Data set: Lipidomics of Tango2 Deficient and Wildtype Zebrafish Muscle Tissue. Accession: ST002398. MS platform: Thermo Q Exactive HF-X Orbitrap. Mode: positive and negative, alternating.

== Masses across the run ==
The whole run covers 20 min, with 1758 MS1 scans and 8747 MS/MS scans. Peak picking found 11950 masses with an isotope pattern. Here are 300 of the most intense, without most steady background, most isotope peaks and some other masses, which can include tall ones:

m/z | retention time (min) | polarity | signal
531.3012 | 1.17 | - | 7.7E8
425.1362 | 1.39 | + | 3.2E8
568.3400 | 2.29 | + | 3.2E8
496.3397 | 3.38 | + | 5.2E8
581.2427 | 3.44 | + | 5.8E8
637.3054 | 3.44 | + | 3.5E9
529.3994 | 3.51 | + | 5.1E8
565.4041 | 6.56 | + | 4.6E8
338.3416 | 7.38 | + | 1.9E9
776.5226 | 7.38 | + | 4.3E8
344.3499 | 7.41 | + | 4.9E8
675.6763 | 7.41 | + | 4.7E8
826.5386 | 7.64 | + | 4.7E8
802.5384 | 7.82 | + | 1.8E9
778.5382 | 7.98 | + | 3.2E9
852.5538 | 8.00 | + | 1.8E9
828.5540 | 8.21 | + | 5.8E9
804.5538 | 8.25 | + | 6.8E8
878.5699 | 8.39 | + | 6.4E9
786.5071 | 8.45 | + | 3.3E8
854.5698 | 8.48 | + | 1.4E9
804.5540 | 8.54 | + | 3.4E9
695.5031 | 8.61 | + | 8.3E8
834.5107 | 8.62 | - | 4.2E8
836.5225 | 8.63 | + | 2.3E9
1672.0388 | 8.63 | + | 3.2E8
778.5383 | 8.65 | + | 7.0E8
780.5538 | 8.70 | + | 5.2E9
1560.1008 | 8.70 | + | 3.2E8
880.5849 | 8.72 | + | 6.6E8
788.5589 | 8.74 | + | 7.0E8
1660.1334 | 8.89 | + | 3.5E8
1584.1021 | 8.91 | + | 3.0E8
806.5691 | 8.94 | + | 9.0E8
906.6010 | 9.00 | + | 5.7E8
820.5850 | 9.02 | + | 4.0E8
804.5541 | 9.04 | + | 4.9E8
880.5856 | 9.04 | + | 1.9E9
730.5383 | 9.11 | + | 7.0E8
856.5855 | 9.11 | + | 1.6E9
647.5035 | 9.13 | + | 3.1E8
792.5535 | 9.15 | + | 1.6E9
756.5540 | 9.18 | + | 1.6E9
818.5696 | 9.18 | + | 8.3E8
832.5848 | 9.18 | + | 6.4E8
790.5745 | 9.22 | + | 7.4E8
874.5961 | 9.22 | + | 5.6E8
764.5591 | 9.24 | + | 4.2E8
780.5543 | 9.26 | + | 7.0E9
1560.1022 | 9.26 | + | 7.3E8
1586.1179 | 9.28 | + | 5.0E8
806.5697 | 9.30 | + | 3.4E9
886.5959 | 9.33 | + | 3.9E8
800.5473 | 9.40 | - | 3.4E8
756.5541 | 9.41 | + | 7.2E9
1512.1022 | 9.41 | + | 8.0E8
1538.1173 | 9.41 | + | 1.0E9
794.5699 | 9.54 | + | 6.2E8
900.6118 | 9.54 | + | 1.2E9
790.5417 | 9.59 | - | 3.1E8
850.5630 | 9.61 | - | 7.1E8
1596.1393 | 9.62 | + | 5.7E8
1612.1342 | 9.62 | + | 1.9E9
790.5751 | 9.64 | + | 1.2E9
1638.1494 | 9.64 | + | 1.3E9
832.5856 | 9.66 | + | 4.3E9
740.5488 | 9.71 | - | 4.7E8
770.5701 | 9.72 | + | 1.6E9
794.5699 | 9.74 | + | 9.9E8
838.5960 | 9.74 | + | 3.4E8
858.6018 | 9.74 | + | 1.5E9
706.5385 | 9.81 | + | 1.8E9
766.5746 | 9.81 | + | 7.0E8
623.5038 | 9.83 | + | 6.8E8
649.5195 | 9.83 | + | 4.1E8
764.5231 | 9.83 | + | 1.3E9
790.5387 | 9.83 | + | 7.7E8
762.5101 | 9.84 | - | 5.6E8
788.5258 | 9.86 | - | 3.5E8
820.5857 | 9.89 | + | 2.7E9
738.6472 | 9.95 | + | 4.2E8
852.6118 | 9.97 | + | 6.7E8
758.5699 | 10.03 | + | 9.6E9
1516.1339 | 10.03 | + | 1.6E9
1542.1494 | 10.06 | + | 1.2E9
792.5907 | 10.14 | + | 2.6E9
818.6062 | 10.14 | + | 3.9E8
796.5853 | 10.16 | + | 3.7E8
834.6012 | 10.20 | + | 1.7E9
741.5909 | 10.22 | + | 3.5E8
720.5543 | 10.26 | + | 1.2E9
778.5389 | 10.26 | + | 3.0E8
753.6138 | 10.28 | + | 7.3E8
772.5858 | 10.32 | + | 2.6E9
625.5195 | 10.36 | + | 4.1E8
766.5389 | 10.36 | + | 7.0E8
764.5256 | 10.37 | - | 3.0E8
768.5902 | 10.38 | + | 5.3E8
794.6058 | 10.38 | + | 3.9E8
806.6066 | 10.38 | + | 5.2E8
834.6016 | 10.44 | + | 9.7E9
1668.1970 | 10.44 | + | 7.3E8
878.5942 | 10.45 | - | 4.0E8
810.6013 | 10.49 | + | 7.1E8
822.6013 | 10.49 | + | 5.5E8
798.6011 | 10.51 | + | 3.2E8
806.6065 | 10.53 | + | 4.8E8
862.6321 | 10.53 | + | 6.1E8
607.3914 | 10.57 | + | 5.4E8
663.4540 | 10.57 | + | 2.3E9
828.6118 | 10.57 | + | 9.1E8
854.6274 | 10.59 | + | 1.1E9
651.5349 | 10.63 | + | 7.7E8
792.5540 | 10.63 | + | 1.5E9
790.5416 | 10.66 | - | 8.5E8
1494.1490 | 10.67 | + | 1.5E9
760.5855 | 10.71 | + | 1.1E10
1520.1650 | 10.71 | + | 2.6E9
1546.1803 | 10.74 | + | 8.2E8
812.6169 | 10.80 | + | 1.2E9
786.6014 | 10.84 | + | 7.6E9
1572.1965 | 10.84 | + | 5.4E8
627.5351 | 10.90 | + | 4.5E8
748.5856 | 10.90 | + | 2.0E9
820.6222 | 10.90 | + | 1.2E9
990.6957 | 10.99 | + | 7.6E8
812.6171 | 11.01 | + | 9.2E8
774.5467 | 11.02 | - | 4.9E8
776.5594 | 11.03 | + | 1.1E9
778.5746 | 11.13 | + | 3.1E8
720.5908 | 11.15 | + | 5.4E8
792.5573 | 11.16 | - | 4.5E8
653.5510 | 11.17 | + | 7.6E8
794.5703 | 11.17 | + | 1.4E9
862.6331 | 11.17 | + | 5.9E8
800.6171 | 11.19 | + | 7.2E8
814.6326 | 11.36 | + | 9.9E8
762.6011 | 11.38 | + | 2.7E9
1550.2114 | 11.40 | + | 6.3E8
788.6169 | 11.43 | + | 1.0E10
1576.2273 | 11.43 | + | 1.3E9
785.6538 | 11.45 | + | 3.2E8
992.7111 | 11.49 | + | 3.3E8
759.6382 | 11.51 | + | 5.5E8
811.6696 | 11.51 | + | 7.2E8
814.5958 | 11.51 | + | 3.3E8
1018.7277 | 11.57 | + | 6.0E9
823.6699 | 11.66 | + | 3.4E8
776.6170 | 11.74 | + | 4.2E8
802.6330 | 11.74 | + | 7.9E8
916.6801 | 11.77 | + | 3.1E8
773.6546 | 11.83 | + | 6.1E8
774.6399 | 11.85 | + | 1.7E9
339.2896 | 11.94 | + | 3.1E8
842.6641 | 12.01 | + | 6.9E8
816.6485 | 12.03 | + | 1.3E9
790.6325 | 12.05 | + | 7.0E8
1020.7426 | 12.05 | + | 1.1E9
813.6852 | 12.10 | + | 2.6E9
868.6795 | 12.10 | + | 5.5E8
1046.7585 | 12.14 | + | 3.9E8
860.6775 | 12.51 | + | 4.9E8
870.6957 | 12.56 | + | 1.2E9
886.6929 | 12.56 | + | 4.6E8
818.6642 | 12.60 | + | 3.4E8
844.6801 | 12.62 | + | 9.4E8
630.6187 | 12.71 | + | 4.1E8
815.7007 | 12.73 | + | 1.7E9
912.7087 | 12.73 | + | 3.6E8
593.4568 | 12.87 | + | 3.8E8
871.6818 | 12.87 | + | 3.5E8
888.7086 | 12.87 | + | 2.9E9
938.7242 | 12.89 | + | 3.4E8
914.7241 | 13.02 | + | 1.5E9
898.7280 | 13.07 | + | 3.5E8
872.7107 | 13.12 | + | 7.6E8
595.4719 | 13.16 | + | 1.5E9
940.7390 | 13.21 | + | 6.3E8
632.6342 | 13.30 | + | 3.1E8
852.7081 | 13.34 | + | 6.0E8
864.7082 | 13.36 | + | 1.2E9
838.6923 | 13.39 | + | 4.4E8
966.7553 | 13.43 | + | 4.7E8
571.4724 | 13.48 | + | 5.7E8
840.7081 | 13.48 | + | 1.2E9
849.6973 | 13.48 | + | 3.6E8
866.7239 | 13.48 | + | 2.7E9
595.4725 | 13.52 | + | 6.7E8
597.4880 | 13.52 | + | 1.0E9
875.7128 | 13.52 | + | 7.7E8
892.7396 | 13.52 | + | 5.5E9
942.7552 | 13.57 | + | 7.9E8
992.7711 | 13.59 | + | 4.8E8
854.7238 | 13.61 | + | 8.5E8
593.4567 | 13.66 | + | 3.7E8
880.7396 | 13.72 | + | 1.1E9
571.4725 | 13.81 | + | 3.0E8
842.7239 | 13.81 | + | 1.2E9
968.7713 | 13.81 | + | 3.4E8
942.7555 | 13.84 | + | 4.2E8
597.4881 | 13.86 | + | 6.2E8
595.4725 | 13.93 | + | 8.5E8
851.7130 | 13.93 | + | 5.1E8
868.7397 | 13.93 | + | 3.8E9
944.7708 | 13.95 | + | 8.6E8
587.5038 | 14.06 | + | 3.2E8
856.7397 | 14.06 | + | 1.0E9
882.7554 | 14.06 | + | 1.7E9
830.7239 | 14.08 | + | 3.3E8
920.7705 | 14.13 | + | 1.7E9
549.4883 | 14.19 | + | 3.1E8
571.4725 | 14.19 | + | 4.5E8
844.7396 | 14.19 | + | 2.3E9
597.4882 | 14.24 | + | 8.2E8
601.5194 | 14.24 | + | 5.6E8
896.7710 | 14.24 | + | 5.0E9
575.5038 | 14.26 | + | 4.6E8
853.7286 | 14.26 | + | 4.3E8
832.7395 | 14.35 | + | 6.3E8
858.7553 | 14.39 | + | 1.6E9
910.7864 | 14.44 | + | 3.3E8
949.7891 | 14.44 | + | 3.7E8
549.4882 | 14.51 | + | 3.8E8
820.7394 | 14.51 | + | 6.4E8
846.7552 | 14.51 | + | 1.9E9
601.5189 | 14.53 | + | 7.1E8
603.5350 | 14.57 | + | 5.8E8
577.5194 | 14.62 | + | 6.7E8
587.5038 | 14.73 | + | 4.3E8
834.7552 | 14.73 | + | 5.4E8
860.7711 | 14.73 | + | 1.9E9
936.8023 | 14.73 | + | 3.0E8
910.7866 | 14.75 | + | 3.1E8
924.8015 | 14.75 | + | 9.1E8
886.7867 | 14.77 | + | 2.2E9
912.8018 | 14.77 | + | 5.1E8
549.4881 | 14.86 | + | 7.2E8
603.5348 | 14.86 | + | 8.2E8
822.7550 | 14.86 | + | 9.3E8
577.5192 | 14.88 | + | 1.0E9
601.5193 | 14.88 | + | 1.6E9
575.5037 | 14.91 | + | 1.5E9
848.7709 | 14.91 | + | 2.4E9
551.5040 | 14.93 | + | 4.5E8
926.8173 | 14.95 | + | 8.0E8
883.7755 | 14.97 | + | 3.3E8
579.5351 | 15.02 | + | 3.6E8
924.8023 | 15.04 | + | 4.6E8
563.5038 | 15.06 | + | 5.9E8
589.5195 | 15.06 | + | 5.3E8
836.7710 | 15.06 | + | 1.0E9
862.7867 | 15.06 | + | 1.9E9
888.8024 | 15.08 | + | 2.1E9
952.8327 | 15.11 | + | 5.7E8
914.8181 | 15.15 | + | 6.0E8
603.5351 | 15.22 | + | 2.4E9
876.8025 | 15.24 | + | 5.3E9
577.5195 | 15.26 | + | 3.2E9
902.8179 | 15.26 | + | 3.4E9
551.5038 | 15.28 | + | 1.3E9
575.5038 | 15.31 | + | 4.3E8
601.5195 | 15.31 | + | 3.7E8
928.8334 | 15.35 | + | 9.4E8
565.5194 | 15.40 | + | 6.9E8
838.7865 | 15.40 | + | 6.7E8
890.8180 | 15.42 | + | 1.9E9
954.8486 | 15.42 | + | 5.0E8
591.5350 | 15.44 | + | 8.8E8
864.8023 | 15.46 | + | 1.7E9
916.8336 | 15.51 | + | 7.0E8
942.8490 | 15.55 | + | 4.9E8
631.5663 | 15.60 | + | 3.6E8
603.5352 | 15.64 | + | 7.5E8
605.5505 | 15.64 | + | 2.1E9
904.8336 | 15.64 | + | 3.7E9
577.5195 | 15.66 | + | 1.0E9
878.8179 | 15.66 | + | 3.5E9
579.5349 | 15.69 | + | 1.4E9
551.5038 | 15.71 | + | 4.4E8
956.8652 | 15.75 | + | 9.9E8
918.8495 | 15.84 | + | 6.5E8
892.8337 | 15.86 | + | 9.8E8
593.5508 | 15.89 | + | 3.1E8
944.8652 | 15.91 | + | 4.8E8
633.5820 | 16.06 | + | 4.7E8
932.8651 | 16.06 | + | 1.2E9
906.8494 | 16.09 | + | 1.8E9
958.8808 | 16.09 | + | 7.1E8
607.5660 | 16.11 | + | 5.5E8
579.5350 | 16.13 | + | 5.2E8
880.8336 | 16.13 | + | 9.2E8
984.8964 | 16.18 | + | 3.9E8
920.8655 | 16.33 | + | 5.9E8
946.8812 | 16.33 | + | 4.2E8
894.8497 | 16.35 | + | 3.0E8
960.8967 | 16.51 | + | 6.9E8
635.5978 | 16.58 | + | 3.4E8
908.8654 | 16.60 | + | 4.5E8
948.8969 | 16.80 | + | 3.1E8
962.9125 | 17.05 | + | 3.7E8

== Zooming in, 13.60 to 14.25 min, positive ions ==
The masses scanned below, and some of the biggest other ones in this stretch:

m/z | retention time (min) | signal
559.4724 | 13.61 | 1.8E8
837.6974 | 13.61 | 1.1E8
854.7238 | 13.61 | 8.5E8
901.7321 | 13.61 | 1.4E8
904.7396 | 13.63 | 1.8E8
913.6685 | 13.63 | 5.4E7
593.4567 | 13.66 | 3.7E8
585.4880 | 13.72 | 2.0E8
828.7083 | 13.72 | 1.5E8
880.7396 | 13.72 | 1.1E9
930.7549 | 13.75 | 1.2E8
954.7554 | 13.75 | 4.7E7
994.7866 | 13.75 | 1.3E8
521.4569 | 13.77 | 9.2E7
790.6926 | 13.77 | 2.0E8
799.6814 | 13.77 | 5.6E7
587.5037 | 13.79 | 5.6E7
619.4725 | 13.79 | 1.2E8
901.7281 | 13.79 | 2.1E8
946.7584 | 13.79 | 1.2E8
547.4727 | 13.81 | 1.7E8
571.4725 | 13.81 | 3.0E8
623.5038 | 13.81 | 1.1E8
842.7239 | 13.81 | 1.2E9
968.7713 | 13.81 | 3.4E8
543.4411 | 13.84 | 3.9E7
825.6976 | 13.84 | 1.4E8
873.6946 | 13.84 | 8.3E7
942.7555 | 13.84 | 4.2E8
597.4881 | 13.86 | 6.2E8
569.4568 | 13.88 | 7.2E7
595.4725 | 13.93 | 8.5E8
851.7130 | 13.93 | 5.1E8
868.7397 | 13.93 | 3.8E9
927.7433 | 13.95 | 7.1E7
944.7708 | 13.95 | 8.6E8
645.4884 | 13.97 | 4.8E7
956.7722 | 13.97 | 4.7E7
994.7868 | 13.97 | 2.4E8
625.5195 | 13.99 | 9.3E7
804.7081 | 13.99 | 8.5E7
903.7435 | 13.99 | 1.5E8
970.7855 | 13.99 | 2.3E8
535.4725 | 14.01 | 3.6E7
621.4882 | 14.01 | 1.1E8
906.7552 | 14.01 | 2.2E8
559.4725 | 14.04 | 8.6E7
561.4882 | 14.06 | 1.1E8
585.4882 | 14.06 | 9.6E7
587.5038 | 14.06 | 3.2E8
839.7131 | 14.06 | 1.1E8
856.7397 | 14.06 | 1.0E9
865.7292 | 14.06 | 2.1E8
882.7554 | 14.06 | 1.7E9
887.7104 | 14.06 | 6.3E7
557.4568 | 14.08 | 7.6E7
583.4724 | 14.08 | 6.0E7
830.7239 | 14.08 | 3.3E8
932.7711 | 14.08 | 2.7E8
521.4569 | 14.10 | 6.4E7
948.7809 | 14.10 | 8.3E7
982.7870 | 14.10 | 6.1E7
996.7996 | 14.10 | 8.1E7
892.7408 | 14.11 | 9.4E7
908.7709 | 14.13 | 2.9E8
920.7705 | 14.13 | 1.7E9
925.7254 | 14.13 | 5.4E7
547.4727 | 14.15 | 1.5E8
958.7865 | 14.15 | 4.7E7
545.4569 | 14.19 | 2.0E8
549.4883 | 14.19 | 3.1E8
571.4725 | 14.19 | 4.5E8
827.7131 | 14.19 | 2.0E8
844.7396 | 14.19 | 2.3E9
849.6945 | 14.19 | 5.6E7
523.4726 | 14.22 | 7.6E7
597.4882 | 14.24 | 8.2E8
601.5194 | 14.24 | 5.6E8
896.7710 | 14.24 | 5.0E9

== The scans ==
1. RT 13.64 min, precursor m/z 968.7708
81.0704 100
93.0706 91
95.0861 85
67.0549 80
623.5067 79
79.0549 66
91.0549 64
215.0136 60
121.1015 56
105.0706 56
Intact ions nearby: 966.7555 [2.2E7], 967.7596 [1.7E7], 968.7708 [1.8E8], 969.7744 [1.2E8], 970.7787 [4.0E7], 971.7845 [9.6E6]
C63H102NO6+; most likely C63H98O6 as [M+NH4]+. No structure assigned.
Peak formulas, by exact mass: 67.0549: C5H7+ | 79.0549: C6H7+ | 81.0704: C6H9+ | 91.0549: C7H7+ | 93.0706: C7H9+ | 95.0861: C7H11+ | 105.0706: C8H9+ | 121.1015: C9H13+ | 623.5067: C41H67O4+

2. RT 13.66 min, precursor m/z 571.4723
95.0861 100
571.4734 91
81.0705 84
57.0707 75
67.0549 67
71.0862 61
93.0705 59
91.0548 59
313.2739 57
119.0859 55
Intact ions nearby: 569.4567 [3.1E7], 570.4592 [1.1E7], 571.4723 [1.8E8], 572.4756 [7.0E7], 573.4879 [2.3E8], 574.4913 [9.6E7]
Level 3: related to DG 36:6, with -C2H2O (-42.0106 Da). That gives C37H62O4 ([M+H]+). The scaffold is a hypothesis.
Peak formulas, by exact mass: 57.0707: C4H9+ | 67.0549: C5H7+ | 71.0862: C5H11+ | 81.0705: C6H9+ | 91.0548: C7H7+ | 93.0705: C7H9+ | 95.0861: C7H11+ | 119.0859: C9H11+ | 571.4734: C37H63O4+ precursor

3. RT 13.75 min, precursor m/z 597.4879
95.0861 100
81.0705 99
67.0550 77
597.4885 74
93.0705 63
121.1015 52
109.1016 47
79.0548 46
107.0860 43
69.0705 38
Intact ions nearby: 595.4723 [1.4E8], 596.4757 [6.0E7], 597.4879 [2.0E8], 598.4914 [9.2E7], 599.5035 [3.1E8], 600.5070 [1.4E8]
Ion formula C39H65O4+; adduct and structure open.
Peak formulas, by exact mass: 67.0550: C5H7+ | 69.0705: C5H9+ | 79.0548: C6H7+ | 81.0705: C6H9+ | 93.0705: C7H9+ | 95.0861: C7H11+ | 107.0860: C8H11+ | 109.1016: C8H13+ | 121.1015: C9H13+ | 597.4885: C39H65O4+ precursor

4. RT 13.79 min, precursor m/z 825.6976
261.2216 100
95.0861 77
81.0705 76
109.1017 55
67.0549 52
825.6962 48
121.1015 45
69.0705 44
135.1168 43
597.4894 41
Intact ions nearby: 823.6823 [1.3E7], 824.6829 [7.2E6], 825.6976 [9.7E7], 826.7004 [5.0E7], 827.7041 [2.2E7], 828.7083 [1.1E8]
Ion formula probably C53H93O6+.
Peak formulas, by exact mass: 67.0549: C5H7+ | 69.0705: C5H9+ | 81.0705: C6H9+ | 95.0861: C7H11+ | 109.1017: C8H13+ | 121.1015: C9H13+ | 135.1168: C10H15+ | 261.2216: C18H29O+ | 597.4894: C39H65O4+ | 825.6962: C53H93O6+ precursor

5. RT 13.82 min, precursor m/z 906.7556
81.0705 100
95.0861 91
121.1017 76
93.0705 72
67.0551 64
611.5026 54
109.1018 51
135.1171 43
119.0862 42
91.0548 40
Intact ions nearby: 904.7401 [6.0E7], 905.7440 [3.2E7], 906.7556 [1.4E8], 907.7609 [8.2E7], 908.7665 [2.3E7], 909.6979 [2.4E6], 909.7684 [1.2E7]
C58H100NO6+; most likely C58H96O6 as [M+NH4]+. No structure assigned.
Peak formulas, by exact mass: 67.0551: C5H7+ | 81.0705: C6H9+ | 91.0548: C7H7+ | 93.0705: C7H9+ | 95.0861: C7H11+ | 109.1018: C8H13+ | 119.0862: C9H11+ | 121.1017: C9H13+ | 135.1171: C10H15+

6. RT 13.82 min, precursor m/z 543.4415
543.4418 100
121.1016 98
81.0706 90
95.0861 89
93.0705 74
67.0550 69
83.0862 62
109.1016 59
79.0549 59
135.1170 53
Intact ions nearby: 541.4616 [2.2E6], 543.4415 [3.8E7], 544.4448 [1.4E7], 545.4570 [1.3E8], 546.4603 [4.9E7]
Ion formula C35H59O4+; adduct and structure open.
Peak formulas, by exact mass: 67.0550: C5H7+ | 79.0549: C6H7+ | 81.0706: C6H9+ | 83.0862: C6H11+ | 93.0705: C7H9+ | 95.0861: C7H11+ | 109.1016: C8H13+ | 121.1016: C9H13+ | 135.1170: C10H15+ | 543.4418: C35H59O4+ precursor

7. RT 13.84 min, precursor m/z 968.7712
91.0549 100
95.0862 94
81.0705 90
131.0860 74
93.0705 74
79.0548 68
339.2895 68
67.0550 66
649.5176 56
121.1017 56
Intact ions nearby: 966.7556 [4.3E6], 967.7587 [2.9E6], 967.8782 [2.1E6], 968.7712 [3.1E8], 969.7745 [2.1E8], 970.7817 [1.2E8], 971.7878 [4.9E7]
Ion formula C63H102NO6+; adduct and structure open.
Peak formulas, by exact mass: 67.0550: C5H7+ | 79.0548: C6H7+ | 81.0705: C6H9+ | 91.0549: C7H7+ | 93.0705: C7H9+ | 95.0862: C7H11+ | 121.1017: C9H13+ | 131.0860: C10H11+

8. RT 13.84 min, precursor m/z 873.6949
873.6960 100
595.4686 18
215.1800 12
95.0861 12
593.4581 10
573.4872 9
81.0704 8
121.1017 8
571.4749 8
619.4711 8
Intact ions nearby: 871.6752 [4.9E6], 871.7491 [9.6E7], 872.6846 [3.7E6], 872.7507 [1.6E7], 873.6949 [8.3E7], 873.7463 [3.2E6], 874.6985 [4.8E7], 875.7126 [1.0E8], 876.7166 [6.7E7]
Ion formula C55H94NaO6+; adduct and structure open. This scan alone may not settle the call.
Peak formulas, by exact mass: 81.0704: C6H9+ | 95.0861: C7H11+ | 121.1017: C9H13+ | 215.1800: C16H23+ | 571.4749: C37H63O4+ | 573.4872: C35H66NaO4+ | 619.4711: C39H64NaO4+ | 873.6960: C55H94NaO6+ precursor

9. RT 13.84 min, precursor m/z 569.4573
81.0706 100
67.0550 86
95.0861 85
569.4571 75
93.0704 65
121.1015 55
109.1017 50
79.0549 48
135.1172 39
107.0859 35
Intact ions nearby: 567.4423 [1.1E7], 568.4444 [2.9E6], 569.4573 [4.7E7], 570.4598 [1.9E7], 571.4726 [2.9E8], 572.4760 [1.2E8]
Ion formula probably C37H61O4+.
Peak formulas, by exact mass: 67.0550: C5H7+ | 79.0549: C6H7+ | 81.0706: C6H9+ | 93.0704: C7H9+ | 95.0861: C7H11+ | 107.0859: C8H11+ | 109.1017: C8H13+ | 121.1015: C9H13+ | 135.1172: C10H15+ | 569.4571: C37H61O4+ precursor

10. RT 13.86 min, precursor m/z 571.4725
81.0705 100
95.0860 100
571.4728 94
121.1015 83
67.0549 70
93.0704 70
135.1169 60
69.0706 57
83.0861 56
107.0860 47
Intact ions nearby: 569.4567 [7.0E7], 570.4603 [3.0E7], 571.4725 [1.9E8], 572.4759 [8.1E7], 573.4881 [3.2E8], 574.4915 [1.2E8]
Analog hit: DG 36:6 | [M+H]+ | delta -42.0106 | -C2H2O. Likely C37H62O4, observed as [M+H]+. Treat the relationship as a lead only.
Peak formulas, by exact mass: 67.0549: C5H7+ | 69.0706: C5H9+ | 81.0705: C6H9+ | 83.0861: C6H11+ | 93.0704: C7H9+ | 95.0860: C7H11+ | 107.0860: C8H11+ | 121.1015: C9H13+ | 135.1169: C10H15+ | 571.4728: C37H63O4+ precursor

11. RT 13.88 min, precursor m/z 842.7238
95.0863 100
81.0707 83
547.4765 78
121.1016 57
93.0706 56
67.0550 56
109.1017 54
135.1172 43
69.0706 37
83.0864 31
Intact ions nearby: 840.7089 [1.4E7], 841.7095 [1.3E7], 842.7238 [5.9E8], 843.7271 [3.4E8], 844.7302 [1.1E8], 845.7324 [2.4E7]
Level 3: TG 50:5 | C53H92O6 | [M+NH4]+.
Peak formulas, by exact mass: 67.0550: C5H7+ | 69.0706: C5H9+ | 81.0707: C6H9+ | 83.0864: C6H11+ | 93.0706: C7H9+ | 95.0863: C7H11+ | 109.1017: C8H13+ | 121.1016: C9H13+ | 135.1172: C10H15+ | 547.4765: C35H63O4+

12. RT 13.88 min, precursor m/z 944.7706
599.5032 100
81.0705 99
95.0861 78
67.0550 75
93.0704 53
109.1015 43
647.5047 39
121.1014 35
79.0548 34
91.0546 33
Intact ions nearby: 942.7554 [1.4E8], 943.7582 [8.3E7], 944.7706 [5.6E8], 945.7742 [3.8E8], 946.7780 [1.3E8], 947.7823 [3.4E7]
triacylglycerol; TG 58:10; C61H98O6; [M+NH4]+.
Peak formulas, by exact mass: 67.0550: C5H7+ | 79.0548: C6H7+ | 81.0705: C6H9+ | 91.0546: C7H7+ | 93.0704: C7H9+ | 95.0861: C7H11+ | 109.1015: C8H13+ | 121.1014: C9H13+ | 647.5047: C43H67O4+

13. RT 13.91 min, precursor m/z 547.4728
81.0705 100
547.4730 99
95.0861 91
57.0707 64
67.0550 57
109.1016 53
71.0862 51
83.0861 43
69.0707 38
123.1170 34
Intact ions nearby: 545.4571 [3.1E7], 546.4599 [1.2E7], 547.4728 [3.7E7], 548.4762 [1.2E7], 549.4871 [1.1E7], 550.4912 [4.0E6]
Ion formula C35H63O4+; adduct and structure open. Class: Glycerolipids.
Peak formulas, by exact mass: 57.0707: C4H9+ | 67.0550: C5H7+ | 69.0707: C5H9+ | 71.0862: C5H11+ | 81.0705: C6H9+ | 83.0861: C6H11+ | 95.0861: C7H11+ | 109.1016: C8H13+ | 123.1170: C9H15+ | 547.4730: C35H63O4+ precursor

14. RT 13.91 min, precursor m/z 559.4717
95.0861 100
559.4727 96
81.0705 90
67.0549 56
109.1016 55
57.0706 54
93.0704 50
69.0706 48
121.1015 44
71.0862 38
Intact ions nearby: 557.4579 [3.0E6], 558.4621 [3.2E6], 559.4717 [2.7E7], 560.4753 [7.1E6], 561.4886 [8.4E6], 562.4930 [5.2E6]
Ion formula probably C36H63O4+.
Peak formulas, by exact mass: 57.0706: C4H9+ | 67.0549: C5H7+ | 69.0706: C5H9+ | 71.0862: C5H11+ | 81.0705: C6H9+ | 93.0704: C7H9+ | 95.0861: C7H11+ | 109.1016: C8H13+ | 121.1015: C9H13+ | 559.4727: C36H63O4+ precursor

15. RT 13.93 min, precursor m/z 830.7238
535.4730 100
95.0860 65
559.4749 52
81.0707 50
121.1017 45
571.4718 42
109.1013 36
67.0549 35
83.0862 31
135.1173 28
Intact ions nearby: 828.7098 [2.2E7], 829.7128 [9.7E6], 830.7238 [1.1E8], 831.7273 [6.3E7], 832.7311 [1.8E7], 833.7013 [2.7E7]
Lipid: TG 49:4 (C52H92O6, [M+NH4]+).
Peak formulas, by exact mass: 67.0549: C5H7+ | 81.0707: C6H9+ | 83.0862: C6H11+ | 95.0860: C7H11+ | 109.1013: C8H13+ | 121.1017: C9H13+ | 135.1173: C10H15+ | 535.4730: C34H63O4+ | 559.4749: C36H63O4+

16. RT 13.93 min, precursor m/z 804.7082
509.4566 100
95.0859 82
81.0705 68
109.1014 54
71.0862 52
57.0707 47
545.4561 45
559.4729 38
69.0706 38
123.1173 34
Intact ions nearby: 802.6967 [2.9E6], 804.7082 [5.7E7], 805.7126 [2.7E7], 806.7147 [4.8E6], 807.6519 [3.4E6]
[M+NH4]+ of TG 47:3, C50H90O6 (rule-based lipid annotation).
Peak formulas, by exact mass: 57.0707: C4H9+ | 69.0706: C5H9+ | 71.0862: C5H11+ | 81.0705: C6H9+ | 95.0859: C7H11+ | 109.1014: C8H13+ | 123.1173: C9H15+ | 559.4729: C36H63O4+

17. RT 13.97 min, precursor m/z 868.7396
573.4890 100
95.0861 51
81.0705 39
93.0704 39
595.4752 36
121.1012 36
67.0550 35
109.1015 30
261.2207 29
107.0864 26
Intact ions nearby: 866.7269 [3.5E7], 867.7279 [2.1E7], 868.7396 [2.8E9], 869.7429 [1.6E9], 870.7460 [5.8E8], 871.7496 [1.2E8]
Appears at about the same time as scan 8, and the two masses fit one molecule, C55H94O6, as [M+Na]+ there and [M+NH4]+ here. Level 3: TG 52:6 | C55H94O6 | [M+NH4]+.
Peak formulas, by exact mass: 67.0550: C5H7+ | 81.0705: C6H9+ | 93.0704: C7H9+ | 95.0861: C7H11+ | 107.0864: C8H11+ | 109.1015: C8H13+ | 121.1012: C9H13+ | 573.4890: C37H65O4+ | 595.4752: C39H63O4+

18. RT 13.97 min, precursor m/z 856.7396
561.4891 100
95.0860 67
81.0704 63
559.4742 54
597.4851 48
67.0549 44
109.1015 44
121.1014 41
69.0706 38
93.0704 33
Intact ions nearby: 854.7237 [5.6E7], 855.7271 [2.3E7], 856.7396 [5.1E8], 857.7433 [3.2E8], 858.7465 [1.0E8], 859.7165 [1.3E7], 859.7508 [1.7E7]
triacylglycerol; TG 51:5; C54H94O6; [M+NH4]+. Only the total of carbons and double bonds is known.
Peak formulas, by exact mass: 67.0549: C5H7+ | 69.0706: C5H9+ | 81.0704: C6H9+ | 93.0704: C7H9+ | 95.0860: C7H11+ | 109.1015: C8H13+ | 121.1014: C9H13+ | 559.4742: C36H63O4+ | 561.4891: C36H65O4+

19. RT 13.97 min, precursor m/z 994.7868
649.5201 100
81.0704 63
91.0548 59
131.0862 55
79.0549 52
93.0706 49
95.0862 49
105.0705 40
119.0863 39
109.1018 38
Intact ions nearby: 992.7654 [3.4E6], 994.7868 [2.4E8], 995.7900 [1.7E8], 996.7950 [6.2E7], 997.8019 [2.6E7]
Lipid: TG 62:13 (C65H100O6, [M+NH4]+). Only the total of carbons and double bonds is known.
Peak formulas, by exact mass: 79.0549: C6H7+ | 81.0704: C6H9+ | 91.0548: C7H7+ | 93.0706: C7H9+ | 95.0862: C7H11+ | 105.0705: C8H9+ | 109.1018: C8H13+ | 119.0863: C9H11+ | 131.0862: C10H11+ | 649.5201: C43H69O4+

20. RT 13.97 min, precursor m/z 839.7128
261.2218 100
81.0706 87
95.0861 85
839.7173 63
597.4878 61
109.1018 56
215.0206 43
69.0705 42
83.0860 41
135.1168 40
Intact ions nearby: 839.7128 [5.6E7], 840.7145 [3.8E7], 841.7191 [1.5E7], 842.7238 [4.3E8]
Appears at about the same time as scan 18, and the two masses fit one molecule, C54H94O6, as [M+NH4]+ there and [M+H]+ here. So this ion is probably C54H95O6+.
Peak formulas, by exact mass: 69.0705: C5H9+ | 81.0706: C6H9+ | 83.0860: C6H11+ | 95.0861: C7H11+ | 109.1018: C8H13+ | 135.1168: C10H15+ | 261.2218: C18H29O+ | 839.7173: C54H95O6+ precursor

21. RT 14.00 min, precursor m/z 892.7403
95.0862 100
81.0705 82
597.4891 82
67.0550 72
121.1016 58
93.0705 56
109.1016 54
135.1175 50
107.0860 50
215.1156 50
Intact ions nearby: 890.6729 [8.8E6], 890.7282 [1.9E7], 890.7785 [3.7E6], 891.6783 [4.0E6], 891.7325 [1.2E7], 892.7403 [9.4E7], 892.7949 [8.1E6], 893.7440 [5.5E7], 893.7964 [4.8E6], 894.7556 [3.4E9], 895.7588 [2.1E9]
Ion formula C57H98NO6+; adduct and structure open.
Peak formulas, by exact mass: 67.0550: C5H7+ | 81.0705: C6H9+ | 93.0705: C7H9+ | 95.0862: C7H11+ | 107.0860: C8H11+ | 109.1016: C8H13+ | 121.1016: C9H13+ | 135.1175: C10H15+ | 597.4891: C39H65O4+

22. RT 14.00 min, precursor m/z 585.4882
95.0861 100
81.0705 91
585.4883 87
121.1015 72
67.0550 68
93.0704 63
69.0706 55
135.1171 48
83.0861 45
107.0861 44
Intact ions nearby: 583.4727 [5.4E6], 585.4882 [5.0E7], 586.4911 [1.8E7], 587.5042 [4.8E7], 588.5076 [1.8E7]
Ion formula C38H65O4+; adduct and structure open.
Peak formulas, by exact mass: 67.0550: C5H7+ | 69.0706: C5H9+ | 81.0705: C6H9+ | 83.0861: C6H11+ | 93.0704: C7H9+ | 95.0861: C7H11+ | 107.0861: C8H11+ | 121.1015: C9H13+ | 135.1171: C10H15+ | 585.4883: C38H65O4+ precursor

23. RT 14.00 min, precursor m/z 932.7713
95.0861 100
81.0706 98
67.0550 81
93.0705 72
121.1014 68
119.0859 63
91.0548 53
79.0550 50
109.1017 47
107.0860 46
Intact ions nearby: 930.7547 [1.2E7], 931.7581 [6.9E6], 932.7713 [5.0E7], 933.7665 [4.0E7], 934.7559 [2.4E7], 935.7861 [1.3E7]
C60H102NO6+; most likely C60H98O6 as [M+NH4]+. No structure assigned.
Peak formulas, by exact mass: 67.0550: C5H7+ | 79.0550: C6H7+ | 81.0706: C6H9+ | 91.0548: C7H7+ | 93.0705: C7H9+ | 95.0861: C7H11+ | 107.0860: C8H11+ | 109.1017: C8H13+ | 119.0859: C9H11+ | 121.1014: C9H13+

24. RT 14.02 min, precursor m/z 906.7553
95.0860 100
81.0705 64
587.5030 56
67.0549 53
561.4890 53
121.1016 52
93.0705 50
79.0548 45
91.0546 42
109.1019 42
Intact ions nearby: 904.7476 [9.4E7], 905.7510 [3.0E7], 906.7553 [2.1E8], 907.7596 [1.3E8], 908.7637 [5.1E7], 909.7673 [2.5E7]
C58H100NO6+; most likely C58H96O6 as [M+NH4]+. No structure assigned.
Peak formulas, by exact mass: 67.0549: C5H7+ | 79.0548: C6H7+ | 81.0705: C6H9+ | 91.0546: C7H7+ | 93.0705: C7H9+ | 95.0860: C7H11+ | 109.1019: C8H13+ | 121.1016: C9H13+ | 561.4890: C36H65O4+

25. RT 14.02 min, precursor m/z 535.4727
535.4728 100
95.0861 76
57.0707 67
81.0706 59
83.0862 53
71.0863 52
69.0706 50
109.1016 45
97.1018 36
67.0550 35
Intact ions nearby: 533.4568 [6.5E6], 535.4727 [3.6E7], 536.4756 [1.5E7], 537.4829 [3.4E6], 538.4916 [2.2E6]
Elutes with scan 15, whose fragments include this mass, so it may be a piece formed before the scan. Without that clue: Ion formula C34H63O4+; adduct and structure open. Class: Glycerolipids.
Peak formulas, by exact mass: 57.0707: C4H9+ | 67.0550: C5H7+ | 69.0706: C5H9+ | 71.0863: C5H11+ | 81.0706: C6H9+ | 83.0862: C6H11+ | 95.0861: C7H11+ | 97.1018: C7H13+ | 109.1016: C8H13+ | 535.4728: C34H63O4+ precursor

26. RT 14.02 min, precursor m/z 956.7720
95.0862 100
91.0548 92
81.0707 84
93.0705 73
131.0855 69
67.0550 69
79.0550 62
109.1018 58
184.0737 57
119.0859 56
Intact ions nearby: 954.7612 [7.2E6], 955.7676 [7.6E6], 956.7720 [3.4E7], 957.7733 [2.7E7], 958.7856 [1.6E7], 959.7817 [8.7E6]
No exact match. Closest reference: TG 58:12 ([M+NH4]+ 940.7389), shifted by +16.0313 (+CH4). So [M+NH4]+ of C62H98O6. The formula is firmer than the structure.
Peak formulas, by exact mass: 67.0550: C5H7+ | 79.0550: C6H7+ | 81.0707: C6H9+ | 91.0548: C7H7+ | 93.0705: C7H9+ | 95.0862: C7H11+ | 109.1018: C8H13+ | 119.0859: C9H11+ | 131.0855: C10H11+

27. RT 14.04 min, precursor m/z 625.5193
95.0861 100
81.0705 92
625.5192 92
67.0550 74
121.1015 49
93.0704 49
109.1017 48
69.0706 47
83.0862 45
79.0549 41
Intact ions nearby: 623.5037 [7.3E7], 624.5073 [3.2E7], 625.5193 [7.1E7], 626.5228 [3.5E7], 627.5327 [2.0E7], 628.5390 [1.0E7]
Ion formula C41H69O4+; adduct and structure open.
Peak formulas, by exact mass: 67.0550: C5H7+ | 69.0706: C5H9+ | 79.0549: C6H7+ | 81.0705: C6H9+ | 83.0862: C6H11+ | 93.0704: C7H9+ | 95.0861: C7H11+ | 109.1017: C8H13+ | 121.1015: C9H13+ | 625.5192: C41H69O4+ precursor

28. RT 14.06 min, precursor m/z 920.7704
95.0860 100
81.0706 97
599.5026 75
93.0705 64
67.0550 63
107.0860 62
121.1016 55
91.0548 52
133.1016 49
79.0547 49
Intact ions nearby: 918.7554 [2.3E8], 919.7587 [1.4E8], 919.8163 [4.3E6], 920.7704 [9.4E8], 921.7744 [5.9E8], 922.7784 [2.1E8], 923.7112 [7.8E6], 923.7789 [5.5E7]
Ion formula C59H102NO6+; adduct and structure open.
Peak formulas, by exact mass: 67.0550: C5H7+ | 79.0547: C6H7+ | 81.0706: C6H9+ | 91.0548: C7H7+ | 93.0705: C7H9+ | 95.0860: C7H11+ | 107.0860: C8H11+ | 121.1016: C9H13+ | 133.1016: C10H13+

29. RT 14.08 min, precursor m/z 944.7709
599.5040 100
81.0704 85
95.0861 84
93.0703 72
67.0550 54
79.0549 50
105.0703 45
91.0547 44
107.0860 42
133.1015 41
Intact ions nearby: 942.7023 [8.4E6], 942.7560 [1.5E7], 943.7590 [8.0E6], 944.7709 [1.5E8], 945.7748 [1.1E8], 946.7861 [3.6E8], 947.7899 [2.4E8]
C61H102NO6+; most likely C61H98O6 as [M+NH4]+. No structure assigned.
Peak formulas, by exact mass: 67.0550: C5H7+ | 79.0549: C6H7+ | 81.0704: C6H9+ | 91.0547: C7H7+ | 93.0703: C7H9+ | 95.0861: C7H11+ | 105.0703: C8H9+ | 107.0860: C8H11+ | 133.1015: C10H13+ | 599.5040: C39H67O4+

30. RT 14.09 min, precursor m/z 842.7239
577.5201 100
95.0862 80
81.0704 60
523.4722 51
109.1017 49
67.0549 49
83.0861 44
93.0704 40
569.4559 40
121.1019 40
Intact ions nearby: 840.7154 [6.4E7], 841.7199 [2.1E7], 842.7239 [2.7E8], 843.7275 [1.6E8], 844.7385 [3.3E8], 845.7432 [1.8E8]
C53H96NO6+; most likely C53H92O6 as [M+NH4]+. No structure assigned. Class: Glycerolipids.
Peak formulas, by exact mass: 67.0549: C5H7+ | 81.0704: C6H9+ | 83.0861: C6H11+ | 93.0704: C7H9+ | 95.0862: C7H11+ | 109.1017: C8H13+ | 121.1019: C9H13+ | 577.5201: C37H69O4+

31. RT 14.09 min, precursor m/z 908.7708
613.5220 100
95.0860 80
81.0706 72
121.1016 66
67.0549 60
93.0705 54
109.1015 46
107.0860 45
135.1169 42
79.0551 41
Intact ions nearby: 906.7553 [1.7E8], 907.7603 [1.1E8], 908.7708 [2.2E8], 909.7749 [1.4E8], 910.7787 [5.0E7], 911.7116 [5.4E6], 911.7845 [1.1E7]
Lipid: TG 55:7 (C58H98O6, [M+NH4]+). Sum composition; the individual chains are not resolved.
Peak formulas, by exact mass: 67.0549: C5H7+ | 79.0551: C6H7+ | 81.0706: C6H9+ | 93.0705: C7H9+ | 95.0860: C7H11+ | 107.0860: C8H11+ | 109.1015: C8H13+ | 121.1016: C9H13+ | 135.1169: C10H15+ | 613.5220: C40H69O4+

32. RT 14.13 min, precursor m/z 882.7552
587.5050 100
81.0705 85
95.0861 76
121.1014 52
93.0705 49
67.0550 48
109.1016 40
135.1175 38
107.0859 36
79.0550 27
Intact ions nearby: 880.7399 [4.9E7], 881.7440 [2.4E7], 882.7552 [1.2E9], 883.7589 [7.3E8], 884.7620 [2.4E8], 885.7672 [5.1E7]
[M+NH4]+ of TG 53:6, C56H96O6 (rule-based lipid annotation).
Peak formulas, by exact mass: 67.0550: C5H7+ | 79.0550: C6H7+ | 81.0705: C6H9+ | 93.0705: C7H9+ | 95.0861: C7H11+ | 107.0859: C8H11+ | 109.1016: C8H13+ | 121.1014: C9H13+ | 135.1175: C10H15+ | 587.5050: C38H67O4+

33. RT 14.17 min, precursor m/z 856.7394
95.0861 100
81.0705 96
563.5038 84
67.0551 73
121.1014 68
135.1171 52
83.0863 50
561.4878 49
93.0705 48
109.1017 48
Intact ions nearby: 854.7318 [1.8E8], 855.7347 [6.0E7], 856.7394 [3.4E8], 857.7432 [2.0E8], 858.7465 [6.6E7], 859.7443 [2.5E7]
triacylglycerol; TG 51:5; C54H94O6; [M+NH4]+. Only the total of carbons and double bonds is known.
Peak formulas, by exact mass: 67.0551: C5H7+ | 81.0705: C6H9+ | 83.0863: C6H11+ | 93.0705: C7H9+ | 95.0861: C7H11+ | 109.1017: C8H13+ | 121.1014: C9H13+ | 135.1171: C10H15+

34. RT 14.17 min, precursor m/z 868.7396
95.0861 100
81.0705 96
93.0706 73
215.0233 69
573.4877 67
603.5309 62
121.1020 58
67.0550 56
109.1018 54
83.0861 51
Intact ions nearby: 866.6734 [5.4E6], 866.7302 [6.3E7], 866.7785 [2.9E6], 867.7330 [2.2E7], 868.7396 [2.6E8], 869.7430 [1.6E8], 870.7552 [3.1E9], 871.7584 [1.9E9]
This mass peaks at the same time as that of scan 8, and together they fit one molecule, C55H94O6, as [M+Na]+ there and [M+NH4]+ here. The ion is then C55H98NO6+.
Peak formulas, by exact mass: 67.0550: C5H7+ | 81.0705: C6H9+ | 83.0861: C6H11+ | 93.0706: C7H9+ | 95.0861: C7H11+ | 109.1018: C8H13+ | 121.1020: C9H13+

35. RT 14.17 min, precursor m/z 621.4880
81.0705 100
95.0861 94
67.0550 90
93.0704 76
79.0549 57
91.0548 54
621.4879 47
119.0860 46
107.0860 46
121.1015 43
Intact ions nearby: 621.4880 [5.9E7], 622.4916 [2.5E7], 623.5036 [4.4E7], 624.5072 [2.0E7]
C41H65O4+; most likely C41H66O5 as [M+H-H2O]+. No structure assigned.
Peak formulas, by exact mass: 67.0550: C5H7+ | 79.0549: C6H7+ | 81.0705: C6H9+ | 91.0548: C7H7+ | 93.0704: C7H9+ | 95.0861: C7H11+ | 107.0860: C8H11+ | 119.0860: C9H11+ | 121.1015: C9H13+ | 621.4879: C41H65O4+ precursor

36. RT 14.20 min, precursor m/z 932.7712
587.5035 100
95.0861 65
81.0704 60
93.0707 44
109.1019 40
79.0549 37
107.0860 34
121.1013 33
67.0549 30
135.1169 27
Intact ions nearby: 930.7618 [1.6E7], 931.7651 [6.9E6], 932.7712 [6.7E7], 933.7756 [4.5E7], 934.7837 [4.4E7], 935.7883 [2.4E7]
[M+NH4]+ of TG 57:9, C60H98O6 (rule-based lipid annotation). Sum composition; the individual chains are not resolved.
Peak formulas, by exact mass: 67.0549: C5H7+ | 79.0549: C6H7+ | 81.0704: C6H9+ | 93.0707: C7H9+ | 95.0861: C7H11+ | 107.0860: C8H11+ | 109.1019: C8H13+ | 121.1013: C9H13+ | 135.1169: C10H15+

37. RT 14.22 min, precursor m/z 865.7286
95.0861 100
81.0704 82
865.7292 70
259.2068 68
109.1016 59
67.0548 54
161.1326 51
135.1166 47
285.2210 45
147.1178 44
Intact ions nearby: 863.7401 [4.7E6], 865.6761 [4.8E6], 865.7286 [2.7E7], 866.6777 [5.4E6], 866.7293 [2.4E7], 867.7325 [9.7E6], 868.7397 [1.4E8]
Comes out with scan 32, and together they fit one molecule, C56H96O6, as [M+NH4]+ there and [M+H]+ here. That would make the ion C56H97O6+.
Peak formulas, by exact mass: 67.0548: C5H7+ | 81.0704: C6H9+ | 95.0861: C7H11+ | 109.1016: C8H13+ | 135.1166: C10H15+ | 147.1178: C11H15+ | 161.1326: C12H17+ | 259.2068: C18H27O+ | 865.7292: C56H97O6+ precursor

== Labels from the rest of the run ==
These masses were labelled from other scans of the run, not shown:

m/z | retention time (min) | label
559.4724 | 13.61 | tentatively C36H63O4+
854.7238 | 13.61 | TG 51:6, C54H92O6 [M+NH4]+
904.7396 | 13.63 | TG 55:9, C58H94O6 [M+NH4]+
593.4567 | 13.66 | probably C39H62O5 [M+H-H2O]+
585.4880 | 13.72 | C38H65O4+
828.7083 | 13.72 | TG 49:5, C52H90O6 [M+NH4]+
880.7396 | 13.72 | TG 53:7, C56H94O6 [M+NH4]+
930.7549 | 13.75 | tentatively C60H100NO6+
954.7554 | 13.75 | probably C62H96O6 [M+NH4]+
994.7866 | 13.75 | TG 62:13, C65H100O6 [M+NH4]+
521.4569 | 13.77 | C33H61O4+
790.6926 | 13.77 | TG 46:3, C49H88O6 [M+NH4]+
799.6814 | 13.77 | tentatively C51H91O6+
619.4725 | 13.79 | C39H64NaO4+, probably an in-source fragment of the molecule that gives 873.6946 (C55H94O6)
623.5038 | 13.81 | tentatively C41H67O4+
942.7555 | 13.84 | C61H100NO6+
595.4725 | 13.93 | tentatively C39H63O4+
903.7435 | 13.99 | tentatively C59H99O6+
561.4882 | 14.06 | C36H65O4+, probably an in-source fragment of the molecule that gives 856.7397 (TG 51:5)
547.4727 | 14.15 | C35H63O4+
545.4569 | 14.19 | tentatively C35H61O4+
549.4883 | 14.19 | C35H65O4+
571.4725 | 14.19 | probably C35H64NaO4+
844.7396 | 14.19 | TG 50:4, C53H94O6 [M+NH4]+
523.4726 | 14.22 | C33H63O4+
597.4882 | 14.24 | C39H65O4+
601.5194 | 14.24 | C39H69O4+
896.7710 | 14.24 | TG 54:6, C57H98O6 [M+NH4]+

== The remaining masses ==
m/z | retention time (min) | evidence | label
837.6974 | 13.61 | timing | probably [M+H]+ of the molecule that gives 854.7238 (TG 51:6)
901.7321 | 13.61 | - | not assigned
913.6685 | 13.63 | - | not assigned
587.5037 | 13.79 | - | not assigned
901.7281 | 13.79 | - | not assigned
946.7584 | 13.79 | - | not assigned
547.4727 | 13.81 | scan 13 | C35H63O4+
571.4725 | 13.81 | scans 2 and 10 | probably C37H62O4 [M+H]+
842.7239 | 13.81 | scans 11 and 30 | TG 50:5, C53H92O6 [M+NH4]+
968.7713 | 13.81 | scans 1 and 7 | probably C63H98O6 [M+NH4]+
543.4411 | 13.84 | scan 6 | C35H59O4+
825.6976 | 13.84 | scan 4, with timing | probably [M+H]+ of the molecule that gives 842.7239 (TG 50:5)
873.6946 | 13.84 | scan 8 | probably C55H94NaO6+, which with 619.4725 fits [M+Na]+ of C55H94O6
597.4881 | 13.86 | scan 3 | C39H65O4+
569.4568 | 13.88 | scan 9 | tentatively C37H61O4+
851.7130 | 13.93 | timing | probably [M+H]+ of the molecule that gives 868.7397 (TG 52:6)
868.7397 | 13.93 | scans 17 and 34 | TG 52:6, C55H94O6 [M+NH4]+
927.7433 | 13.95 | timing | probably [M+H]+ of the molecule that gives 944.7708 (TG 58:10)
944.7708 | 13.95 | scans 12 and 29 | TG 58:10, C61H98O6 [M+NH4]+
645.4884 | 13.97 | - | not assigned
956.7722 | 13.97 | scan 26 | probably C62H98O6 [M+NH4]+
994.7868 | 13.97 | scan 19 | TG 62:13, C65H100O6 [M+NH4]+
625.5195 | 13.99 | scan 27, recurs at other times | C41H69O4+ (perhaps background, or a peak's tail)
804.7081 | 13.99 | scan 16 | TG 47:3, C50H90O6 [M+NH4]+
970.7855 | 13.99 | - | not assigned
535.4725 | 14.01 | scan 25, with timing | C34H63O4+, probably an in-source fragment of the molecule that gives 830.7239 (TG 49:4)
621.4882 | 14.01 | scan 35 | probably C41H66O5 [M+H-H2O]+
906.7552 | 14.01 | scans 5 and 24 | probably C58H96O6 [M+NH4]+
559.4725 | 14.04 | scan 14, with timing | C36H63O4+, probably an in-source fragment of the molecule that gives 856.7397 (TG 51:5)
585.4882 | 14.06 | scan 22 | C38H65O4+
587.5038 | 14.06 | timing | probably an in-source fragment of the molecule that gives 882.7554 (TG 53:6)
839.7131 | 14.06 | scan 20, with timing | probably [M+H]+ of the molecule that gives 856.7397 (TG 51:5)
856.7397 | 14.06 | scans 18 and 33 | TG 51:5, C54H94O6 [M+NH4]+
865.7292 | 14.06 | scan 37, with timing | probably [M+H]+ of the molecule that gives 882.7554 (TG 53:6)
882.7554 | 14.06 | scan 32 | TG 53:6, C56H96O6 [M+NH4]+
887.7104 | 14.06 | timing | probably [M+Na]+ of the molecule that gives 882.7554 (TG 53:6)
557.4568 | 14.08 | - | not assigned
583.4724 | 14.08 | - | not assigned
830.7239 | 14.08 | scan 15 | TG 49:4, C52H92O6 [M+NH4]+
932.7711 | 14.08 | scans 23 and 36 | TG 57:9, C60H98O6 [M+NH4]+
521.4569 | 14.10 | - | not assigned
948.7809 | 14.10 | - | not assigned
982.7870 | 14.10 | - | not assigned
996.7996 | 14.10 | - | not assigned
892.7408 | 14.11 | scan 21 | C57H98NO6+
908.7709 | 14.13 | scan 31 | TG 55:7, C58H98O6 [M+NH4]+
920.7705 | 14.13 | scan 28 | C59H102NO6+
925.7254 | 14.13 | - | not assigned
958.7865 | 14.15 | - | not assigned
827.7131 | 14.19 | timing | probably [M+H]+ of the molecule that gives 844.7396 (TG 50:4)
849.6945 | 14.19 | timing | probably [M+Na]+ of the molecule that gives 844.7396 (TG 50:4)

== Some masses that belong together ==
- At 13.61 min, 2 masses probably come from one molecule, TG 51:6 (C54H92O6): 854.7238 [M+NH4]+ and 837.6974 [M+H]+.
- At 13.81 min, 2 masses probably come from one molecule, TG 50:5 (C53H92O6): 842.7239 [M+NH4]+ and 825.6976 [M+H]+.
- At 13.84 min, 2 masses probably come from one molecule, C55H94O6: 873.6946 [M+Na]+ and 619.4725 fragment.
- At 13.93 min, 2 masses probably come from one molecule, TG 52:6 (C55H94O6): 868.7397 [M+NH4]+ and 851.7130 [M+H]+.
- At 13.95 min, 2 masses probably come from one molecule, TG 58:10 (C61H98O6): 944.7708 [M+NH4]+ and 927.7433 [M+H]+.
- At 14.06 min, 4 masses probably come from one molecule, TG 53:6 (C56H96O6): 882.7554 [M+NH4]+, 865.7292 [M+H]+, 887.7104 [M+Na]+ and 587.5038 fragment.
- At 14.06 min, 4 masses probably come from one molecule, TG 51:5 (C54H94O6): 856.7397 [M+NH4]+, 839.7131 [M+H]+, 559.4725 fragment and 561.4882 fragment.
- At 14.08 min, 2 masses probably come from one molecule, TG 49:4 (C52H92O6): 830.7239 [M+NH4]+ and 535.4725 fragment.
- At 14.19 min, 3 masses probably come from one molecule, TG 50:4 (C53H94O6): 844.7396 [M+NH4]+, 827.7131 [M+H]+ and 849.6945 [M+Na]+.